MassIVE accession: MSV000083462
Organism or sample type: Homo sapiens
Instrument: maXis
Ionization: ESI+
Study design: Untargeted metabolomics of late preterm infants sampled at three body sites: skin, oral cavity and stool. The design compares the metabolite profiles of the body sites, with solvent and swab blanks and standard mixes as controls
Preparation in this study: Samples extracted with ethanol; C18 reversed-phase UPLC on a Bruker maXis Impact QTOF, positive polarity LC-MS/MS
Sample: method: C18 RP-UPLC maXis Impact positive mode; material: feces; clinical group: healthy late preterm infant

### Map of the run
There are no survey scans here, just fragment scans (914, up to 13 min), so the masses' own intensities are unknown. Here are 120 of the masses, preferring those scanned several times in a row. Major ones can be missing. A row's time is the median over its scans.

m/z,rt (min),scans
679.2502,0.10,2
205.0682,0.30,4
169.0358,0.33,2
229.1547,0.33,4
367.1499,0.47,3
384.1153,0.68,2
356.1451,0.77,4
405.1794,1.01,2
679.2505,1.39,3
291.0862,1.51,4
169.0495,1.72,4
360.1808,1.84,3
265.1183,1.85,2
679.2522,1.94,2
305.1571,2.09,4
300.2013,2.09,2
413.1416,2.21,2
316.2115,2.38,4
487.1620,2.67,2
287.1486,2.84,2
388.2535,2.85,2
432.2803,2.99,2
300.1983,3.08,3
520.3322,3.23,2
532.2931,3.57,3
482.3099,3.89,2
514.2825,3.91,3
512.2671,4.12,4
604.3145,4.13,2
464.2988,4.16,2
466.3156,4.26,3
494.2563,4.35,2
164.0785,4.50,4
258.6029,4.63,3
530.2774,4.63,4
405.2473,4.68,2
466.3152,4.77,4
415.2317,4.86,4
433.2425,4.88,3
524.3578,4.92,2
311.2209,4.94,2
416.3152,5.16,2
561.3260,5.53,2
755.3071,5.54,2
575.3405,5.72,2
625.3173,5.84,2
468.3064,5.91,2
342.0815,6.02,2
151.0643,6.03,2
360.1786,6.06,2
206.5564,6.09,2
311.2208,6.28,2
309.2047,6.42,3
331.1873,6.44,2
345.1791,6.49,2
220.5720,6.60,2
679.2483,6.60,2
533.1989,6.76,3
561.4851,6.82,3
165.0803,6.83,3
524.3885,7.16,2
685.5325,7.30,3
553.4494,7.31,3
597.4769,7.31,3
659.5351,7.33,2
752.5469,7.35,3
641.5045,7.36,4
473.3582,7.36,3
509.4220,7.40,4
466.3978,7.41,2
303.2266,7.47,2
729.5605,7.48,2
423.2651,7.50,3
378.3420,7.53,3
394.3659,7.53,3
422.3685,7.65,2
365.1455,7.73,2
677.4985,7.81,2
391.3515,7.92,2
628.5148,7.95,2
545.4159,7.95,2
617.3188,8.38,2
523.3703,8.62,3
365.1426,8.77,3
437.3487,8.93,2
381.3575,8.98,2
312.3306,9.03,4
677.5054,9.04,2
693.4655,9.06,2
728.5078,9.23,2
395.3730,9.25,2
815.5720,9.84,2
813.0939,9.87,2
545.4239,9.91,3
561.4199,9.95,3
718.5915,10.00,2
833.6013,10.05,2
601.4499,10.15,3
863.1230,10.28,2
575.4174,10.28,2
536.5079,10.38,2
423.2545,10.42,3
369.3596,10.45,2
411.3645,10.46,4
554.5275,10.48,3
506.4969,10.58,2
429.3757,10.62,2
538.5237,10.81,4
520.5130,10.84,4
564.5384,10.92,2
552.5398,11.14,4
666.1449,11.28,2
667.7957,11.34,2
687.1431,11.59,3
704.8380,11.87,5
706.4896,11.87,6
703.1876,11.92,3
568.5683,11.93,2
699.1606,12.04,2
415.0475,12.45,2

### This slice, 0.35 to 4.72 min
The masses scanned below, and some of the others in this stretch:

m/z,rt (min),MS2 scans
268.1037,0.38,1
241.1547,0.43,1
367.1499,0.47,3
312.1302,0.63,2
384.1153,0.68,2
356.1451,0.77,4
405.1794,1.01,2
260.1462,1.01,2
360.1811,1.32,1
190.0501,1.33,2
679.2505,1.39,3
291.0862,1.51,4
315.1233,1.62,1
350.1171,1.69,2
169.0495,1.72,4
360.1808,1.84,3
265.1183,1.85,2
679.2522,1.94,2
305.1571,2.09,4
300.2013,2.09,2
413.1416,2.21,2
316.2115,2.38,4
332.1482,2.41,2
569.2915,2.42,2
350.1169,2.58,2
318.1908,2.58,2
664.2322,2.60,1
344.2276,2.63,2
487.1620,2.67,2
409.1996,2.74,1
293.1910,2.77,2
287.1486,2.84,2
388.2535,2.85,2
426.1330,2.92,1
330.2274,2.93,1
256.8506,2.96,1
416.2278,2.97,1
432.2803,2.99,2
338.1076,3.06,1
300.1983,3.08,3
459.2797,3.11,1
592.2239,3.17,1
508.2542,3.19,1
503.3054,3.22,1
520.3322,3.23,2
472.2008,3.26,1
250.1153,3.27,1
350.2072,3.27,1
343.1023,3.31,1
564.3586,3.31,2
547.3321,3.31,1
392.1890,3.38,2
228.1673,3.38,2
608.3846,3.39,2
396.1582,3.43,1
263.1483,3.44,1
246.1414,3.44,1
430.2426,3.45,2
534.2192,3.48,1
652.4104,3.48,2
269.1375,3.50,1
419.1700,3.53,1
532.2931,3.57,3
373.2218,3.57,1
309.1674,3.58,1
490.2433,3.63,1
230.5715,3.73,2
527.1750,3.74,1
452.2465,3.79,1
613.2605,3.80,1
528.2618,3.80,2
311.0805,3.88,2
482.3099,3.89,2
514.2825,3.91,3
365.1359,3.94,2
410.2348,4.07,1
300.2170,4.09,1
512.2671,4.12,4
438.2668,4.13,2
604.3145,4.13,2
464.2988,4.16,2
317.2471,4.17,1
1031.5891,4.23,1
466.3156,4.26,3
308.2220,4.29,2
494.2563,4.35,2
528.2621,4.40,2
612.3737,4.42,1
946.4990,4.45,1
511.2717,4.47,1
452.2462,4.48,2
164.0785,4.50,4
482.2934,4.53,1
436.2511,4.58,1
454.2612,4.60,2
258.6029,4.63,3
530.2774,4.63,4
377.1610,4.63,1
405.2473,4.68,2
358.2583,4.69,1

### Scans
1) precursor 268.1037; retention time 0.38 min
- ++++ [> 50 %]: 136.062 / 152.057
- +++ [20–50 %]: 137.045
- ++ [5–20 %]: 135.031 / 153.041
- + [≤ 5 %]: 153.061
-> Ion C10H14N5O4+, likely [M+H]+ of C10H13N5O4; structure open. Likely class: Purine nucleosides.
Fragment ions:
- 153.041: C5H5N4O2+ (C5H9NO2 lost)
- 152.057: C5H6N5O+ (C5H8O3 lost)
- 137.045: C5H5N4O+ (C5H9NO3 lost)
- 136.062: C5H6N5+ (C5H8O4 lost)
- 135.031: C5H3N4O+ (C5H11NO3 lost)
Ranked candidates for C10H13N5O4 [M+H]+:
- 2'-Deoxyguanosine, N=c1nc(O)c2ncn(C3CC(O)C(CO)O3)c2[nH]1, p=0.14
- something else, p=0.86

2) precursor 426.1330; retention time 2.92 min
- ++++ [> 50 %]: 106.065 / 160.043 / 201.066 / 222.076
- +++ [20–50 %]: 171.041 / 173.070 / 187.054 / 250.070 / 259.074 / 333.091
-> Ion C18H24N3O7S+, likely [M+H]+ of C18H23N3O7S; structure open. Likely class: Carboxylic acids and derivatives.
Fragment ions:
- 333.091: C16H17N2O4S+ (C2H7NO3 lost)
- 259.074: C10H15N2O4S+ (C8H9NO3 lost)
- 222.076: C11H12NO4+
- 201.066: C11H9N2O2+
- 173.070: C10H9N2O+
- 171.041: C6H7N2O4+
- 160.043: C6H10NO2S+
- 106.065: C7H8N+
Ranked candidates for C18H23N3O7S [M+H]+:
- CC1(C)SC(C(NC(=O)C(N)c2ccccc2)C(=O)OCC(=O)O)NC1C(=O)O (in silico), p=0.22
- something else, p=0.78

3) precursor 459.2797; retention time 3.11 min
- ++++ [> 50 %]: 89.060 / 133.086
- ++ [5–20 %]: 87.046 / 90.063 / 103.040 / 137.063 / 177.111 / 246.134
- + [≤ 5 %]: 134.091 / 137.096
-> [M+H]+ of C20H42O11, probably decaethylene glycol, OCCOCCOCCOCCOCCOCCOCCOCCOCCOCCO.
Fragment ions:
- 177.111: C8H17O4+
- 137.096: C9H13O+
- 133.086: C6H13O3+
- 103.040: C4H7O3+
- 89.060: C4H9O2+
Ranked candidates for C20H42O11 [M+H]+:
- decaethylene glycol, OCCOCCOCCOCCOCCOCCOCCOCCOCCOCCO, p=0.88
- something else, p=0.12

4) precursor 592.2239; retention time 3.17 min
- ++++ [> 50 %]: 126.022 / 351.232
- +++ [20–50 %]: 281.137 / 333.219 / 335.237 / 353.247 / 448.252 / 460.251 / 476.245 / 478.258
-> Tentative composition C26H42NO10S2+. Likely class: Steroids and steroid derivatives.
Fragment ions:
- 476.245: C23H40O8S+•
- 460.251: C22H38NO9+ (C4H4OS2 lost)
- 353.247: C24H33O2+
- 351.232: C24H31O2+
- 335.237: C24H31O+
- 333.219: C24H29O+
- 126.022: C2H8NO3S+

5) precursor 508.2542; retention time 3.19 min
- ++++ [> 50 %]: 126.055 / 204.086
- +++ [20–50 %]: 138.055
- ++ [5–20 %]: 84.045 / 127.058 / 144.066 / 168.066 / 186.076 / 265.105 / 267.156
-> Tentative composition C26H38NO9+.
Fragment ions:
- 204.086: C8H14NO5+
- 186.076: C8H12NO4+
- 168.066: C8H10NO3+
- 144.066: C6H10NO3+
- 138.055: C7H8NO2+
- 126.055: C6H8NO2+
- 84.045: C4H6NO+
Ranked candidates for C26H37NO9 [M+H]+:
- CC(=O)NC1C(OC2C(O)C(O)C3(C)CCC4c5ccc(O)cc5CCC4C23)OC(CO)C(O)C1O, p=0.27
- CC(=O)NC1C(OC2C(O)C(O)C3C4CCc5cc(O)ccc5C4CCC23C)OC(CO)C(O)C1O (in silico), p=0.04
- CC(=O)NC1C(OC2C(O)C3C4CCc5cc(O)ccc5C4CCC3(C)C2O)OC(CO)C(O)C1O (in silico), p=0.03
- something else, p=0.66

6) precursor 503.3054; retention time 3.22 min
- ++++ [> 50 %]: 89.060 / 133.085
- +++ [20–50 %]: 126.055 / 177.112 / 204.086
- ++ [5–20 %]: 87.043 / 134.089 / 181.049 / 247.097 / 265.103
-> [M+H]+ of C22H46O12, probably undecaethylene glycol, OCCOCCOCCOCCOCCOCCOCCOCCOCCOCCOCCO. Likely class: Organooxygen compounds.
Fragment ions:
- 247.097: C14H15O4+
- 181.049: C9H9O4+
- 177.112: C8H17O4+
- 133.085: C6H13O3+
- 89.060: C4H9O2+
Ranked candidates for C22H46O12 [M+H]+:
- undecaethylene glycol, OCCOCCOCCOCCOCCOCCOCCOCCOCCOCCOCCO, p=0.89
- something else, p=0.11

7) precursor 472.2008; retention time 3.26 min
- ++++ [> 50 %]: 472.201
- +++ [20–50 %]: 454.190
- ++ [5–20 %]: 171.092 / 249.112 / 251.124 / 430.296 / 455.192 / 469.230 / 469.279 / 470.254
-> Best formula C20H30FN5O5S as [M+H]+; not identified further.
Fragment ions:
- 472.201: C20H31FN5O5S+ precursor
- 454.190: C20H29FN5O4S+ (H2O lost)

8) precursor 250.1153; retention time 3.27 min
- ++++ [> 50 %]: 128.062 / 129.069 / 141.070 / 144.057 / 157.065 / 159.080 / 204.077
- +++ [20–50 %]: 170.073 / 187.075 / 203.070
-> Composition C14H17O4+; not identified further. What was isolated is the M+1 isotope of that ion.

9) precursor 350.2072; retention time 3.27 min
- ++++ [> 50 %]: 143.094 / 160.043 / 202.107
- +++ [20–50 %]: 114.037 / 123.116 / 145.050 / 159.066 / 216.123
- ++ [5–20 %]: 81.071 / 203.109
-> Tentative composition C18H28N3O4+. Likely class: Polypeptides. A better scan would help confirm this.
Fragment ions:
- 216.123: C10H18NO4+ (C8H10N2 lost)
- 202.107: C9H16NO4+ (C9H12N2 lost)
- 145.050: C6H9O4+
- 123.116: C9H15+
- 81.071: C6H9+

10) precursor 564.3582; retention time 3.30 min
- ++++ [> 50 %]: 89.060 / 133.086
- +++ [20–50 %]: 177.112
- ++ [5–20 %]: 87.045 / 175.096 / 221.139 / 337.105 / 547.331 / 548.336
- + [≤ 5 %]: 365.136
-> Putatively dodecaethylene glycol (C24H50O13, [M+NH4]+): OCCOCCOCCOCCOCCOCCOCCOCCOCCOCCOCCOCCO.
Fragment ions:
- 547.331: C24H51O13+ (NH3 lost)
- 221.139: C10H21O5+
- 177.112: C8H17O4+
- 175.096: C8H15O4+
- 133.086: C6H13O3+
- 89.060: C4H9O2+
- 87.045: C4H7O2+

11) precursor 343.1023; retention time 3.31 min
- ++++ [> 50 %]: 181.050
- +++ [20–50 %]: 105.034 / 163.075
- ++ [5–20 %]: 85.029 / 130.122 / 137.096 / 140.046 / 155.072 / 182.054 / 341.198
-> Tentatively COc1cc(C(=O)OCC2OC(O)C(O)C(O)C2O)cc(OC)c1O or a related isomer (C15H20O10, [M+H-H2O]+).
Fragment ions:
- 181.050: C9H9O4+ (C6H10O5 lost)
- 163.075: C10H11O2+ (C5H8O7 lost)
- 137.096: C9H13O+
- 105.034: C7H5O+
- 85.029: C4H5O2+
Ranked candidates for C15H20O10 [M+H-H2O]+:
- COc1cc(C(=O)OCC2OC(O)C(O)C(O)C2O)cc(OC)c1O, p=0.42
- Benzoic acid + 1O, 2MeO, O-Hex, COc1cc(C(=O)OC2OC(CO)C(O)C(O)C2O)cc(OC)c1O, p=0.08
- COc1cc(C(=O)OC2C(O)OC(CO)C(O)C2O)cc(OC)c1O, p=0.03
- COc1cc(C(=O)OC2C(O)C(O)OC(CO)C2O)cc(OC)c1O (in silico), p=0.03
- something else, p=0.44

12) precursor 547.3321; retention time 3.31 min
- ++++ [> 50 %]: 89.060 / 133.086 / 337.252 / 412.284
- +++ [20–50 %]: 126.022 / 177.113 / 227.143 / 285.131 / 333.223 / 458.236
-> Comes out with scan 10, and together they fit one molecule, C24H50O13, as [M+NH4]+ there and [M+H]+ here. The ion is then C24H51O13+.

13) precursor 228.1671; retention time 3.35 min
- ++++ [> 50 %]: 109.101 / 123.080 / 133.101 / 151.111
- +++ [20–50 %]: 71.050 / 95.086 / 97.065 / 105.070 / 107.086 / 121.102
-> Ion C13H23O3+, likely [M+H]+ of C13H22O3; structure open. What was isolated is the M+1 isotope of that ion.

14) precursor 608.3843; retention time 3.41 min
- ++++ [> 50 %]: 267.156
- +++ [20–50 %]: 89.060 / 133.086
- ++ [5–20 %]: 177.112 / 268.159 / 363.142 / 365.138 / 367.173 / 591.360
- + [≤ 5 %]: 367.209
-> Tentative composition C26H58NO14+. Some main peaks are unassigned, so the spectrum may be mixed.

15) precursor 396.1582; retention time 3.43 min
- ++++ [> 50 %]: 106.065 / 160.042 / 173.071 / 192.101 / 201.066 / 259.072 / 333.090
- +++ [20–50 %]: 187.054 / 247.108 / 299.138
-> Ion C18H26N3O5S+, likely [M+H]+ of C18H25N3O5S; structure open.
Fragment ions:
- 333.090: C16H17N2O4S+
- 299.138: C17H19N2O3+
- 259.072: C13H11N2O4+
- 247.108: C13H15N2O3+ (C5H11NO2S lost)
- 201.066: C11H9N2O2+ (C7H17NO3S lost)
- 192.101: C11H14NO2+
- 173.071: C10H9N2O+
- 160.042: C6H10NO2S+
- 106.065: C7H8N+
Ranked candidates for C18H25N3O5S [M+H]+:
- CCOC(=O)C(NC(=O)C(N)c1ccccc1)C1NC(C(=O)O)C(C)(C)S1 (in silico), p=0.21
- something else, p=0.79

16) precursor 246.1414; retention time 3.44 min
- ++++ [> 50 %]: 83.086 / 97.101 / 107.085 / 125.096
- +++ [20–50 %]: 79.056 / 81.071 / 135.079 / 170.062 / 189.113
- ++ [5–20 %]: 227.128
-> Tentative composition C12H21O5+. What was isolated is the M+1 isotope of that ion.

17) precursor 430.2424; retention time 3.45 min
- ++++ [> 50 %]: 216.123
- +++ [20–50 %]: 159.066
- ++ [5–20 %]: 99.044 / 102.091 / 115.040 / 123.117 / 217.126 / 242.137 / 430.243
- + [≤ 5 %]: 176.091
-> [M+H]+ of C21H35NO8, probably COC(=O)CCC(=O)OCCN1C(C)(C)CC(OC(=O)CCC(=O)OC)CC1(C)C. Likely class: Carboxylic acids and derivatives.
Fragment ions:
- 430.243: C21H36NO8+ precursor
- 242.137: C12H20NO4+ (C9H16O4 lost)
- 216.123: C10H18NO4+
- 176.091: C7H14NO4+
- 159.066: C7H11O4+
- 123.117: C9H15+
- 115.040: C5H7O3+
- 102.091: C5H12NO+
- 99.044: C5H7O2+
Ranked candidates for C21H35NO8 [M+H]+:
- COC(=O)CCC(=O)OCCN1C(C)(C)CC(OC(=O)CCC(=O)OC)CC1(C)C, p=0.78
- something else, p=0.22

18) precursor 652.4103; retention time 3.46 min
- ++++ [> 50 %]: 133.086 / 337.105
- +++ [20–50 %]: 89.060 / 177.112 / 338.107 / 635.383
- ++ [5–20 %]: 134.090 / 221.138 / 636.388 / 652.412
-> Tentatively HO-PEG14-OH, OCCOCCOCCOCCOCCOCCOCCOCCOCCOCCOCCOCCOCCOCCO (C28H58O15, [M+NH4]+). Likely class: Organooxygen compounds.
Fragment ions:
- 652.412: C28H62NO15+ precursor
- 635.383: C28H59O15+ (NH3 lost)
- 221.138: C10H21O5+
- 177.112: C8H17O4+
- 133.086: C6H13O3+
- 89.060: C4H9O2+
Ranked candidates for C28H58O15 [M+NH4]+:
- HO-PEG14-OH, OCCOCCOCCOCCOCCOCCOCCOCCOCCOCCOCCOCCOCCOCCO, p=0.60
- something else, p=0.40

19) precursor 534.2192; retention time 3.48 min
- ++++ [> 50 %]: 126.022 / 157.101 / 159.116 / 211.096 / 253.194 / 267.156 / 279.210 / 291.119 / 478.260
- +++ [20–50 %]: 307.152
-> Fragments with one fitting formula: 159.116 C12H15+, 157.101 C12H13+.

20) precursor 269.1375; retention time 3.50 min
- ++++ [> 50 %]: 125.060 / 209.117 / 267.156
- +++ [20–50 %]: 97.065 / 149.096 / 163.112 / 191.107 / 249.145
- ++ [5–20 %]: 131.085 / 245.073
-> Tentative composition C14H21O5+.
Fragment ions:
- 209.117: C12H17O3+ (C2H4O2 lost)
- 191.107: C12H15O2+ (C2H6O3 lost)
- 163.112: C11H15O+ (C3H6O4 lost)
- 149.096: C10H13O+ (C4H8O4 lost)
- 131.085: C10H11+ (C4H10O5 lost)
- 125.060: C7H9O2+ (C7H12O3 lost)
- 97.065: C6H9O+ (C8H12O4 lost)

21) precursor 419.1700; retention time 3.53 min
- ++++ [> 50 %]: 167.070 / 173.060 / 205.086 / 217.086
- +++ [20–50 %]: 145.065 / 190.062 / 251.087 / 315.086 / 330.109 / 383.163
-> [M+H]+ of C22H26O8, probably syringaresinol, COc1cc(C2OCC3C(c4cc(OC)c(O)c(OC)c4)OCC23)cc(OC)c1O. Likely class: Furanoid lignans.
Fragment ions:
- 330.109: C18H18O6+•
- 315.086: C17H15O6+ (C5H12O2 lost)
- 217.086: C13H13O3+
- 205.086: C12H13O3+
- 190.062: C11H10O3+•
- 173.060: C11H9O2+
- 167.070: C9H11O3+
- 145.065: C10H9O+
Ranked candidates for C22H26O8 [M+H]+:
- syringaresinol, COc1cc(C2OCC3C(c4cc(OC)c(O)c(OC)c4)OCC23)cc(OC)c1O, p=0.70
- COc1cc(O)cc(OC)c1C1OCC2C(c3c(OC)cc(O)cc3OC)OCC12, p=0.05
- something else, p=0.25

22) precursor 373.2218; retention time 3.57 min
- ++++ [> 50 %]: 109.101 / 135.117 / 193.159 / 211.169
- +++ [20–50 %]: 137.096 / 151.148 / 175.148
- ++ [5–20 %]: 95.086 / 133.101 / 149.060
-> Ion C19H33O7+, likely [M+H]+ of C19H32O7; structure open.
Fragment ions:
- 211.169: C13H23O2+ (C6H10O5 lost)
- 193.159: C13H21O+ (C6H12O6 lost)
- 175.148: C13H19+ (C6H14O7 lost)
- 151.148: C11H19+
- 149.060: C9H9O2+
- 137.096: C9H13O+
- 135.117: C10H15+
- 133.101: C10H13+
- 109.101: C8H13+
- 95.086: C7H11+
Ranked candidates for C19H32O7 [M+H]+:
- CC1=CC(=O)CC(C)(C)C1CCC(C)OC1OC(CO)C(O)C(O)C1O, p=0.12
- something else, p=0.88

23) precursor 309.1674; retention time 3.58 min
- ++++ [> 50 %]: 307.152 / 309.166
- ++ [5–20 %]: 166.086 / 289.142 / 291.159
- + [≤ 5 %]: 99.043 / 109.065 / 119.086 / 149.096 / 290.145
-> Tentative composition C15H26NaO5+. A better scan would help confirm this.

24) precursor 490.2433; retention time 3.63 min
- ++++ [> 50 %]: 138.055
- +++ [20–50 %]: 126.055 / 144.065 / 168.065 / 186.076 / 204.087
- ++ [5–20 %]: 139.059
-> Composition C26H36NO8+; not identified further.
Fragment ions:
- 204.087: C8H14NO5+
- 186.076: C8H12NO4+
- 168.065: C8H10NO3+
- 144.065: C6H10NO3+
- 138.055: C7H8NO2+
- 126.055: C6H8NO2+

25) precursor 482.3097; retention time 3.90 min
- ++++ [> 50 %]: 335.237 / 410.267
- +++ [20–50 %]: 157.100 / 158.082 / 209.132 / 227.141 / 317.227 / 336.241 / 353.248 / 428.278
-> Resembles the [M+H]+ spectrum of 3alpha,6beta,7beta,12alpha-Tetrahydroxy-5beta-cholan-24-oic Acid (CC(CCC(=O)O)C1CCC2C3C(O)C(O)C4CC(O)CCC4(C)C3CC(O)C12C, m/z 425.2898); the precursor differs by +C2H3NO. Formula C26H43NO7, [M+H]+. Treat the relationship as a lead only.
Fragment ions:
- 428.278: C26H38NO4+ (3 H2O lost)
- 410.267: C26H36NO3+
- 353.248: C24H33O2+
- 335.237: C24H31O+
- 317.227: C24H29+
- 209.132: C16H17+
- 157.100: C12H13+

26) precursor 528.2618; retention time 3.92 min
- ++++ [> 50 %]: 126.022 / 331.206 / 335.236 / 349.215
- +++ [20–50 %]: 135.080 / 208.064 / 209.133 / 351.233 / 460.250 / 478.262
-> Tentative composition C26H42NO8S+.
Fragment ions:
- 351.233: C24H31O2+
- 349.215: C24H29O2+
- 335.236: C24H31O+
- 331.206: C24H27O+
- 209.133: C16H17+
- 208.064: C7H14NO4S+
- 135.080: C9H11O+
- 126.022: C2H8NO3S+

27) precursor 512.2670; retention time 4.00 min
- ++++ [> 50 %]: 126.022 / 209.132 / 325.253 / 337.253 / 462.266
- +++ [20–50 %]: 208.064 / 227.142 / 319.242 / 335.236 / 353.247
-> Tentative composition C26H42NO7S+.
Fragment ions:
- 353.247: C24H33O2+
- 337.253: C24H33O+
- 335.236: C24H31O+
- 325.253: C23H33O+ (C3H9NO6S lost)
- 319.242: C24H31+
- 227.142: C16H19O+
- 209.132: C16H17+
- 208.064: C7H14NO4S+
- 126.022: C2H8NO3S+

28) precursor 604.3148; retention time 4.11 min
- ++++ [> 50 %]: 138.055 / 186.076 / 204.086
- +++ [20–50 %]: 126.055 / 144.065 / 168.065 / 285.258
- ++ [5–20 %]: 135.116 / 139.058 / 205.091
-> Fragments with one fitting formula: 144.065 C6H10NO3+, 135.116 C10H15+. Candidate ion formulas, none certain: C29H50NO10S+, score 0.30.

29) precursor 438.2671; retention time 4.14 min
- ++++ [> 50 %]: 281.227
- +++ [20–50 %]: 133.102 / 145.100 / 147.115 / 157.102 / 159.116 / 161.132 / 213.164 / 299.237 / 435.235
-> Ion C24H40NO4S+, likely [M+H]+ of C24H39NO4S; structure open. Likely class: Steroids and steroid derivatives.
Fragment ions:
- 299.237: C21H31O+ (C3H9NO3S lost)
- 281.227: C21H29+
- 213.164: C16H21+
- 161.132: C12H17+
- 159.116: C12H15+
- 157.102: C12H13+
- 145.100: C11H13+
- 133.102: C10H13+

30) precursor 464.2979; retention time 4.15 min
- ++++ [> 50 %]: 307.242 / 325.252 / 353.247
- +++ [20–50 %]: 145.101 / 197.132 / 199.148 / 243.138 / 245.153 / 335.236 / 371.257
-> Ion C26H42NO6+, likely [M+H]+ of C26H41NO6; structure open. Likely class: Steroids and steroid derivatives.
Fragment ions:
- 371.257: C24H35O3+ (C2H7NO3 lost)
- 353.247: C24H33O2+
- 335.236: C24H31O+
- 325.252: C23H33O+ (C3H9NO5 lost)
- 307.242: C23H31+
- 245.153: C16H21O2+
- 243.138: C16H19O2+
- 199.148: C15H19+
- 197.132: C15H17+
- 145.101: C11H13+
Ranked candidates for C26H41NO6 [M+H]+:
- CC(CCC(=O)NCC(=O)O)C1CCC2C3C(O)CC4CC(O)CCC4(C)C3CC(=O)C12C (in silico), p=0.17
- something else, p=0.83

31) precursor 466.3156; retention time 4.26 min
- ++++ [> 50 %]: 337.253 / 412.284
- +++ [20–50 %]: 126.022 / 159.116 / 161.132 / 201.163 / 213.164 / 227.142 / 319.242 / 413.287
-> [M+H]+ of C26H43NO6, probably glycocholic acid, CC(CCC(=O)NCC(=O)O)C1CCC2C3C(O)CC4CC(O)CCC4(C)C3CC(O)C12C.
Fragment ions:
- 412.284: C26H38NO3+ (3 H2O lost)
- 337.253: C24H33O+
- 319.242: C24H31+
- 227.142: C16H19O+
- 213.164: C16H21+
- 201.163: C15H21+
- 161.132: C12H17+
- 159.116: C12H15+
Ranked candidates for C26H43NO6 [M+H]+:
- glycocholic acid, CC(CCC(=O)NCC(=O)O)C1CCC2C3C(O)CC4CC(O)CCC4(C)C3CC(O)C12C, p=0.86
- something else, p=0.14

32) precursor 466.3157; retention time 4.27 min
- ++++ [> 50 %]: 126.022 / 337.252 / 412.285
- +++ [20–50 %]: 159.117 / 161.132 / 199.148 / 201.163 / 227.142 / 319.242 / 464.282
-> Ion C26H44NO6+, likely [M+H]+ of C26H43NO6; structure open. Likely class: Steroids and steroid derivatives.
Fragment ions:
- 412.285: C26H38NO3+ (3 H2O lost)
- 337.252: C24H33O+
- 319.242: C24H31+
- 227.142: C16H19O+
- 201.163: C15H21+
- 199.148: C15H19+
- 161.132: C12H17+
- 159.117: C12H15+
Ranked candidates for C26H43NO6 [M+H]+:
- glycohyocholic acid, CC(CCC(=O)NCC(=O)O)C1CCC2C3C(O)C(O)C4CC(O)CCC4(C)C3CCC12C, p=0.08
- CC(CCC(=O)NCC(=O)O)C1CCC2C3(O)CCC4CC(O)CCC4(C)C3CC(O)C12C, p=0.06
- glycocholic acid, CC(CCC(=O)NCC(=O)O)C1CCC2C3C(O)CC4CC(O)CCC4(C)C3CC(O)C12C, p=0.03
- something else, p=0.83

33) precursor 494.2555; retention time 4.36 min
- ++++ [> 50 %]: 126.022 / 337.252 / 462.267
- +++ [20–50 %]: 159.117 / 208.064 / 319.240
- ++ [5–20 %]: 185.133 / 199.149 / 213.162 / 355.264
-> Composition C26H40NO6S+; not identified further. Another ion of the same compound would help confirm this.
Fragment ions:
- 355.264: C24H35O2+ (C2H5NO4S lost)
- 337.252: C24H33O+ (C2H7NO5S lost)
- 319.240: C24H31+
- 208.064: C7H14NO4S+
- 199.149: C15H19+
- 185.133: C14H17+
- 159.117: C12H15+
- 126.022: C2H8NO3S+

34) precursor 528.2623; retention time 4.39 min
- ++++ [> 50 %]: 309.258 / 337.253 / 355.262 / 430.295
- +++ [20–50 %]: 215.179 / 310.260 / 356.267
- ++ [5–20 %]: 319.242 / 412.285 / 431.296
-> Ion C26H42NO8S+, likely [M+H]+ of C26H41NO8S; structure open. Likely class: Steroids and steroid derivatives.
Fragment ions:
- 430.295: C26H40NO4+ (H2O4S lost)
- 355.262: C24H35O2+ (C2H7NO6S lost)
- 337.253: C24H33O+
- 319.242: C24H31+
- 309.258: C23H33+
- 215.179: C16H23+
Ranked candidates for C26H41NO8S [M+H]+:
- CC(CCC(=O)NCC(=O)O)C1CCC2C3CCC4CC(OS(=O)(=O)O)CCC4(C)C3CC(=O)C12C (in silico), p=0.12
- something else, p=0.88

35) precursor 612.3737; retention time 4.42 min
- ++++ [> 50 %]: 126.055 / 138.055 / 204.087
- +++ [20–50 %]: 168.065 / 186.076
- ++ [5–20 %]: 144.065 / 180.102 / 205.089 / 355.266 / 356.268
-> Ion C32H54NO10+, likely [M+H]+ of C32H53NO10; structure open. Likely class: Steroids and steroid derivatives.
Fragment ions:
- 204.087: C8H14NO5+
- 186.076: C8H12NO4+
- 180.102: C10H14NO2+
- 168.065: C8H10NO3+
- 144.065: C6H10NO3+
- 138.055: C7H8NO2+
- 126.055: C6H8NO2+
Ranked candidates for C32H53NO10 [M+H]+:
- CC(=O)NC1C(OC2CCC3(C)C(C2)C(O)C(O)C2C4CCC(C(C)CCC(=O)O)C4(C)CCC23)OC(CO)C(O)C1O, p=0.12
- CC(=O)NC1C(OC2CCC3(C)C(C2)CC(O)C2C3CC(O)C3(C)C(C(C)CCC(=O)O)CCC23)OC(CO)C(O)C1O, p=0.11
- CC(=O)NC1C(OC2C(O)C3C4CCC(C(C)CCC(=O)O)C4(C)CCC3C3(C)CCC(O)CC23)OC(CO)C(O)C1O (in silico), p=0.06
- something else, p=0.71

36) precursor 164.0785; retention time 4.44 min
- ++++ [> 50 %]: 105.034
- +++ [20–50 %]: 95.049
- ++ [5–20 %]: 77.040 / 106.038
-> Composition C10H11O2+; not identified further. What was isolated is the M+1 isotope of that ion.

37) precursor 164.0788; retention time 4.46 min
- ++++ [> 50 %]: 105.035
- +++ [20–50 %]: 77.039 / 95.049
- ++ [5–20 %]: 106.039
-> Composition C10H11O2+; not identified further. What was isolated is the M+1 isotope of that ion.

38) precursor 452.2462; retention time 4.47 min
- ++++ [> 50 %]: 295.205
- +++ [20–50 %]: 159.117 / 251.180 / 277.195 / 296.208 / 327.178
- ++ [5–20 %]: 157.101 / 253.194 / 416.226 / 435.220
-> Ion C24H38NO5S+, likely [M+H]+ of C24H37NO5S; structure open. Likely class: Steroids and steroid derivatives.
Fragment ions:
- 435.220: C24H35O5S+ (NH3 lost)
- 416.226: C24H34NO3S+ (2 H2O lost)
- 327.178: C21H27OS+
- 295.205: C21H27O+
- 277.195: C21H25+
- 253.194: C19H25+ (C5H13NO5S lost)
- 251.180: C19H23+
- 159.117: C12H15+
- 157.101: C12H13+

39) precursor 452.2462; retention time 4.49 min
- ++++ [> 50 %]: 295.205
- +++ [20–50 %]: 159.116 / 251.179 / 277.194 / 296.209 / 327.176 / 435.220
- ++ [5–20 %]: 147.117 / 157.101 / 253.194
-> Ion C24H38NO5S+, likely [M+H]+ of C24H37NO5S; structure open. Likely class: Steroids and steroid derivatives.
Fragment ions:
- 435.220: C24H35O5S+ (NH3 lost)
- 327.176: C21H27OS+
- 295.205: C21H27O+
- 277.194: C21H25+
- 253.194: C19H25+ (C5H13NO5S lost)
- 251.179: C19H23+
- 159.116: C12H15+
- 157.101: C12H13+
- 147.117: C11H15+

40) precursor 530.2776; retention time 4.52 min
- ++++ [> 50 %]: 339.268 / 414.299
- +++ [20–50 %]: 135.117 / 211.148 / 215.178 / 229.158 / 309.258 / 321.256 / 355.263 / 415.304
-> Ion C26H44NO8S+, likely [M+H]+ of C26H43NO8S; structure open. Likely class: Steroids and steroid derivatives.
Fragment ions:
- 355.263: C24H35O2+
- 339.268: C24H35O+
- 321.256: C24H33+
- 309.258: C23H33+
- 229.158: C16H21O+
- 211.148: C16H19+
- 135.117: C10H15+
Ranked candidates for C26H43NO8S [M+H]+:
- CC(CCC(=O)NCC(=O)O)C1CCC2C3C(O)CC4CC(OS(=O)(=O)O)CCC4(C)C3CCC12C, p=0.16
- glycodeoxycholic acid 3-sulfate, CC(CCC(=O)NCC(=O)O)C1CCC2C3CCC4CC(OS(=O)(=O)O)CCC4(C)C3CC(O)C12C, p=0.07
- glycochenodeoxycholic acid 7-sulfate, CC(CCC(=O)NCC(=O)O)C1CCC2C3C(OS(=O)(=O)O)CC4CC(O)CCC4(C)C3CCC12C, p=0.05
- something else, p=0.72

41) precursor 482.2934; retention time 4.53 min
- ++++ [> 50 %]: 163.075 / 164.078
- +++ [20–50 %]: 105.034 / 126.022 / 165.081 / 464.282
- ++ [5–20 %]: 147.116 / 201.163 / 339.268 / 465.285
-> Neutral losses: H2O to 464.282. Fragments with one fitting formula: 147.116 C11H15+.

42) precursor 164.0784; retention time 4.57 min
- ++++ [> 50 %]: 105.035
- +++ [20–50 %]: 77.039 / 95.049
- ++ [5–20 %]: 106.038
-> Composition C10H11O2+; not identified further. What was isolated is the M+1 isotope of that ion.

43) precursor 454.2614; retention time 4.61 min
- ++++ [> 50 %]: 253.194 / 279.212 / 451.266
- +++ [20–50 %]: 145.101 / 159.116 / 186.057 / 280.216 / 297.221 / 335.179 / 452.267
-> Tentative composition C24H40NO5S+. A better scan would help confirm this.
Fragment ions:
- 297.221: C21H29O+
- 279.212: C21H27+
- 253.194: C19H25+
- 186.057: C8H12NO2S+
- 159.116: C12H15+
- 145.101: C11H13+

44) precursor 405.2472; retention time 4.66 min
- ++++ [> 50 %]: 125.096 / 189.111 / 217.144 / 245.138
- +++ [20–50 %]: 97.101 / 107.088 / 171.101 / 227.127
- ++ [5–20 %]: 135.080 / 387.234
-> Tentative composition C20H37O8+.
Fragment ions:
- 245.138: C12H21O5+ (C8H16O3 lost)
- 227.127: C12H19O4+ (C8H18O4 lost)
- 217.144: C11H21O4+ (C9H16O4 lost)
- 189.111: C9H17O4+
- 171.101: C9H15O3+
- 135.080: C9H11O+
- 125.096: C8H13O+
- 97.101: C7H13+

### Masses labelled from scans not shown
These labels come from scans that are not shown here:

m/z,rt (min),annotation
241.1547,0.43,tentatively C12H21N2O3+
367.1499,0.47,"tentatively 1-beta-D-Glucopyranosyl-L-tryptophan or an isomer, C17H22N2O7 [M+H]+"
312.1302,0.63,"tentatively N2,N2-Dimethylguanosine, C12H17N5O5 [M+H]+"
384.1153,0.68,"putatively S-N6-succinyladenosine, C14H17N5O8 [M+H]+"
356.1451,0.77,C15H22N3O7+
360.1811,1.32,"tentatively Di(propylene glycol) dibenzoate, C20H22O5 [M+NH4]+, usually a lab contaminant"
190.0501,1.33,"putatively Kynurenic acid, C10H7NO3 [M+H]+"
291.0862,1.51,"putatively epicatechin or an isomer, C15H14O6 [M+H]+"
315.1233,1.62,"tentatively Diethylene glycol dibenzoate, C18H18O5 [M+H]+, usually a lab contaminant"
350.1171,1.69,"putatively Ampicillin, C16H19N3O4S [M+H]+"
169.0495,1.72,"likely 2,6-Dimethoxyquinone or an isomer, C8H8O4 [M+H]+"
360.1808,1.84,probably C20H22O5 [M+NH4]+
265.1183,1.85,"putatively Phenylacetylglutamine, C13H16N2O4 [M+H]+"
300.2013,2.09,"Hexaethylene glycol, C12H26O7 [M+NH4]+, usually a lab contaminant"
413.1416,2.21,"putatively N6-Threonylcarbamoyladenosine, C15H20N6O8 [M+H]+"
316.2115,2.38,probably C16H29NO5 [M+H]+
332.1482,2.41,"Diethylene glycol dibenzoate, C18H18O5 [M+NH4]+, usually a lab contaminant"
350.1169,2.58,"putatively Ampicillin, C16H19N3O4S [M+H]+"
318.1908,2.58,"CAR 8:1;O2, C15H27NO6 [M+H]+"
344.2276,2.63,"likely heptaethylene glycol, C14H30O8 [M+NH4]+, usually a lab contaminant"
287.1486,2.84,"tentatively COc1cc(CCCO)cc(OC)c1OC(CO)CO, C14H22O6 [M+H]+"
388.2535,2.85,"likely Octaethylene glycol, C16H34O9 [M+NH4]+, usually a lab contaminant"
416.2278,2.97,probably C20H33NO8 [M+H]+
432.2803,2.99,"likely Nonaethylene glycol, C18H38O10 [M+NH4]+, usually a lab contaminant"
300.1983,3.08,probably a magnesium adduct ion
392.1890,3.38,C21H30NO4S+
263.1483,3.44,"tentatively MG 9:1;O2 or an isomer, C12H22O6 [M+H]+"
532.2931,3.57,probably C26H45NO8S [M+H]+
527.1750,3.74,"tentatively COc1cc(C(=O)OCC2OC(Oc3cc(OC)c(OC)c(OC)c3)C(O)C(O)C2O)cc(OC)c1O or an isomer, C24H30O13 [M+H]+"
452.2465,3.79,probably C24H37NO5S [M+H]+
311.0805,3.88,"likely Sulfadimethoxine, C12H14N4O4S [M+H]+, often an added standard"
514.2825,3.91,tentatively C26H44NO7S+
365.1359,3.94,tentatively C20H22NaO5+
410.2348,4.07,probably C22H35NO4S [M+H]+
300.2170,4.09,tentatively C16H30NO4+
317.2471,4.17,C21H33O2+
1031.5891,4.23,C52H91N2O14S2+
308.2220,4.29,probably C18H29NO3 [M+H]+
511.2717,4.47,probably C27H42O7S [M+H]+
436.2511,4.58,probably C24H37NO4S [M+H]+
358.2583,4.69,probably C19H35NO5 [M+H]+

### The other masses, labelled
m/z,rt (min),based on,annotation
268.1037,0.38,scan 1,probably C10H13N5O4 [M+H]+
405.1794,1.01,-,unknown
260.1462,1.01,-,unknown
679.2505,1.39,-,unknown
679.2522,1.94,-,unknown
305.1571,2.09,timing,"probably [M+Na]+ of the molecule that gives 300.2013 (Hexaethylene glycol), usually a lab contaminant"
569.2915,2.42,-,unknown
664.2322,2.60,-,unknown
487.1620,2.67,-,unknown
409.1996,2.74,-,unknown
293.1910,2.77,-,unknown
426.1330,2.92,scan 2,probably C18H23N3O7S [M+H]+
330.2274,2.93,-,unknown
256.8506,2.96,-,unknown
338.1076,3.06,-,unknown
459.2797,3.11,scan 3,"likely decaethylene glycol, C20H42O11 [M+H]+, usually a lab contaminant"
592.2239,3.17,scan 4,tentatively C26H42NO10S2+
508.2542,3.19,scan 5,tentatively C26H38NO9+
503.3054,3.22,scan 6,"likely undecaethylene glycol, C22H46O12 [M+H]+, usually a lab contaminant"
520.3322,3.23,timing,"probably [M+NH4]+ of the molecule that gives 503.3054 (likely undecaethylene glycol), usually a lab contaminant"
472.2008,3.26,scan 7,probably C20H30FN5O5S [M+H]+
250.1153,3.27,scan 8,perhaps an isotope peak of C14H17O4+
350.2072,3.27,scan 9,tentatively C18H28N3O4+
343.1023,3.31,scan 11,"tentatively COc1cc(C(=O)OCC2OC(O)C(O)C(O)C2O)cc(OC)c1O or an isomer, C15H20O10 [M+H-H2O]+"
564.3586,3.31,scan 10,"putatively dodecaethylene glycol, C24H50O13 [M+NH4]+, usually a lab contaminant"
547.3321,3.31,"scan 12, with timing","probably [M+H]+ of the molecule that gives 564.3586 (putatively dodecaethylene glycol), usually a lab contaminant"
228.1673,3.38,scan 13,perhaps an isotope peak of C13H23O3+
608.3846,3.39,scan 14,tentatively C26H58NO14+ (the spectrum may be mixed)
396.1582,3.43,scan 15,probably C18H25N3O5S [M+H]+
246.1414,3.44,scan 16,perhaps an isotope peak of C12H21O5+
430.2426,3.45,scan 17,"likely COC(=O)CCC(=O)OCCN1C(C)(C)CC(OC(=O)CCC(=O)OC)CC1(C)C, C21H35NO8 [M+H]+, usually a lab contaminant"
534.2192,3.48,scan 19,unknown
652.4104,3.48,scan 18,"tentatively HO-PEG14-OH, C28H58O15 [M+NH4]+, usually a lab contaminant"
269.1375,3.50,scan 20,tentatively C14H21O5+
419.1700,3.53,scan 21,"likely syringaresinol, C22H26O8 [M+H]+"
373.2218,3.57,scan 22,probably C19H32O7 [M+H]+
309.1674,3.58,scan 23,tentatively C15H26NaO5+
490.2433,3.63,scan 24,C26H36NO8+
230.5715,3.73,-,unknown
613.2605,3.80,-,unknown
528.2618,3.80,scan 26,tentatively C26H42NO8S+
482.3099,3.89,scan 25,probably C26H43NO7 [M+H]+
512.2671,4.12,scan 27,tentatively C26H42NO7S+
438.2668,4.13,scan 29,probably C24H39NO4S [M+H]+
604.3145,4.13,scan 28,unknown
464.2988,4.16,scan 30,probably C26H41NO6 [M+H]+
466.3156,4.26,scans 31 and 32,"likely glycocholic acid, C26H43NO6 [M+H]+"
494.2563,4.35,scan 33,probably C26H40NO6S+
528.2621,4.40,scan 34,probably C26H41NO8S [M+H]+
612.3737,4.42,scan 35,probably C32H53NO10 [M+H]+
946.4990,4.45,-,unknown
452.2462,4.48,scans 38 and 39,probably C24H37NO5S [M+H]+
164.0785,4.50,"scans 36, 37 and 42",perhaps an isotope peak of C10H11O2+
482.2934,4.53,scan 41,unknown
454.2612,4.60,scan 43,tentatively C24H40NO5S+
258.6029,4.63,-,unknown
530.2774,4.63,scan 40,probably C26H43NO8S [M+H]+
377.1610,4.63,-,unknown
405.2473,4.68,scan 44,tentatively C20H37O8+

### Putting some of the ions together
- At 2.09 min, 2 masses probably come from one molecule, Hexaethylene glycol (C12H26O7), usually a lab contaminant: 300.2013 [M+NH4]+ and 305.1571 [M+Na]+.
- At 3.22 min, 2 masses probably come from one molecule, likely undecaethylene glycol (C22H46O12), usually a lab contaminant: 503.3054 [M+H]+ and 520.3322 [M+NH4]+.
- At 3.31 min, 2 masses probably come from one molecule, putatively dodecaethylene glycol (C24H50O13), usually a lab contaminant: 564.3586 [M+NH4]+ and 547.3321 [M+H]+.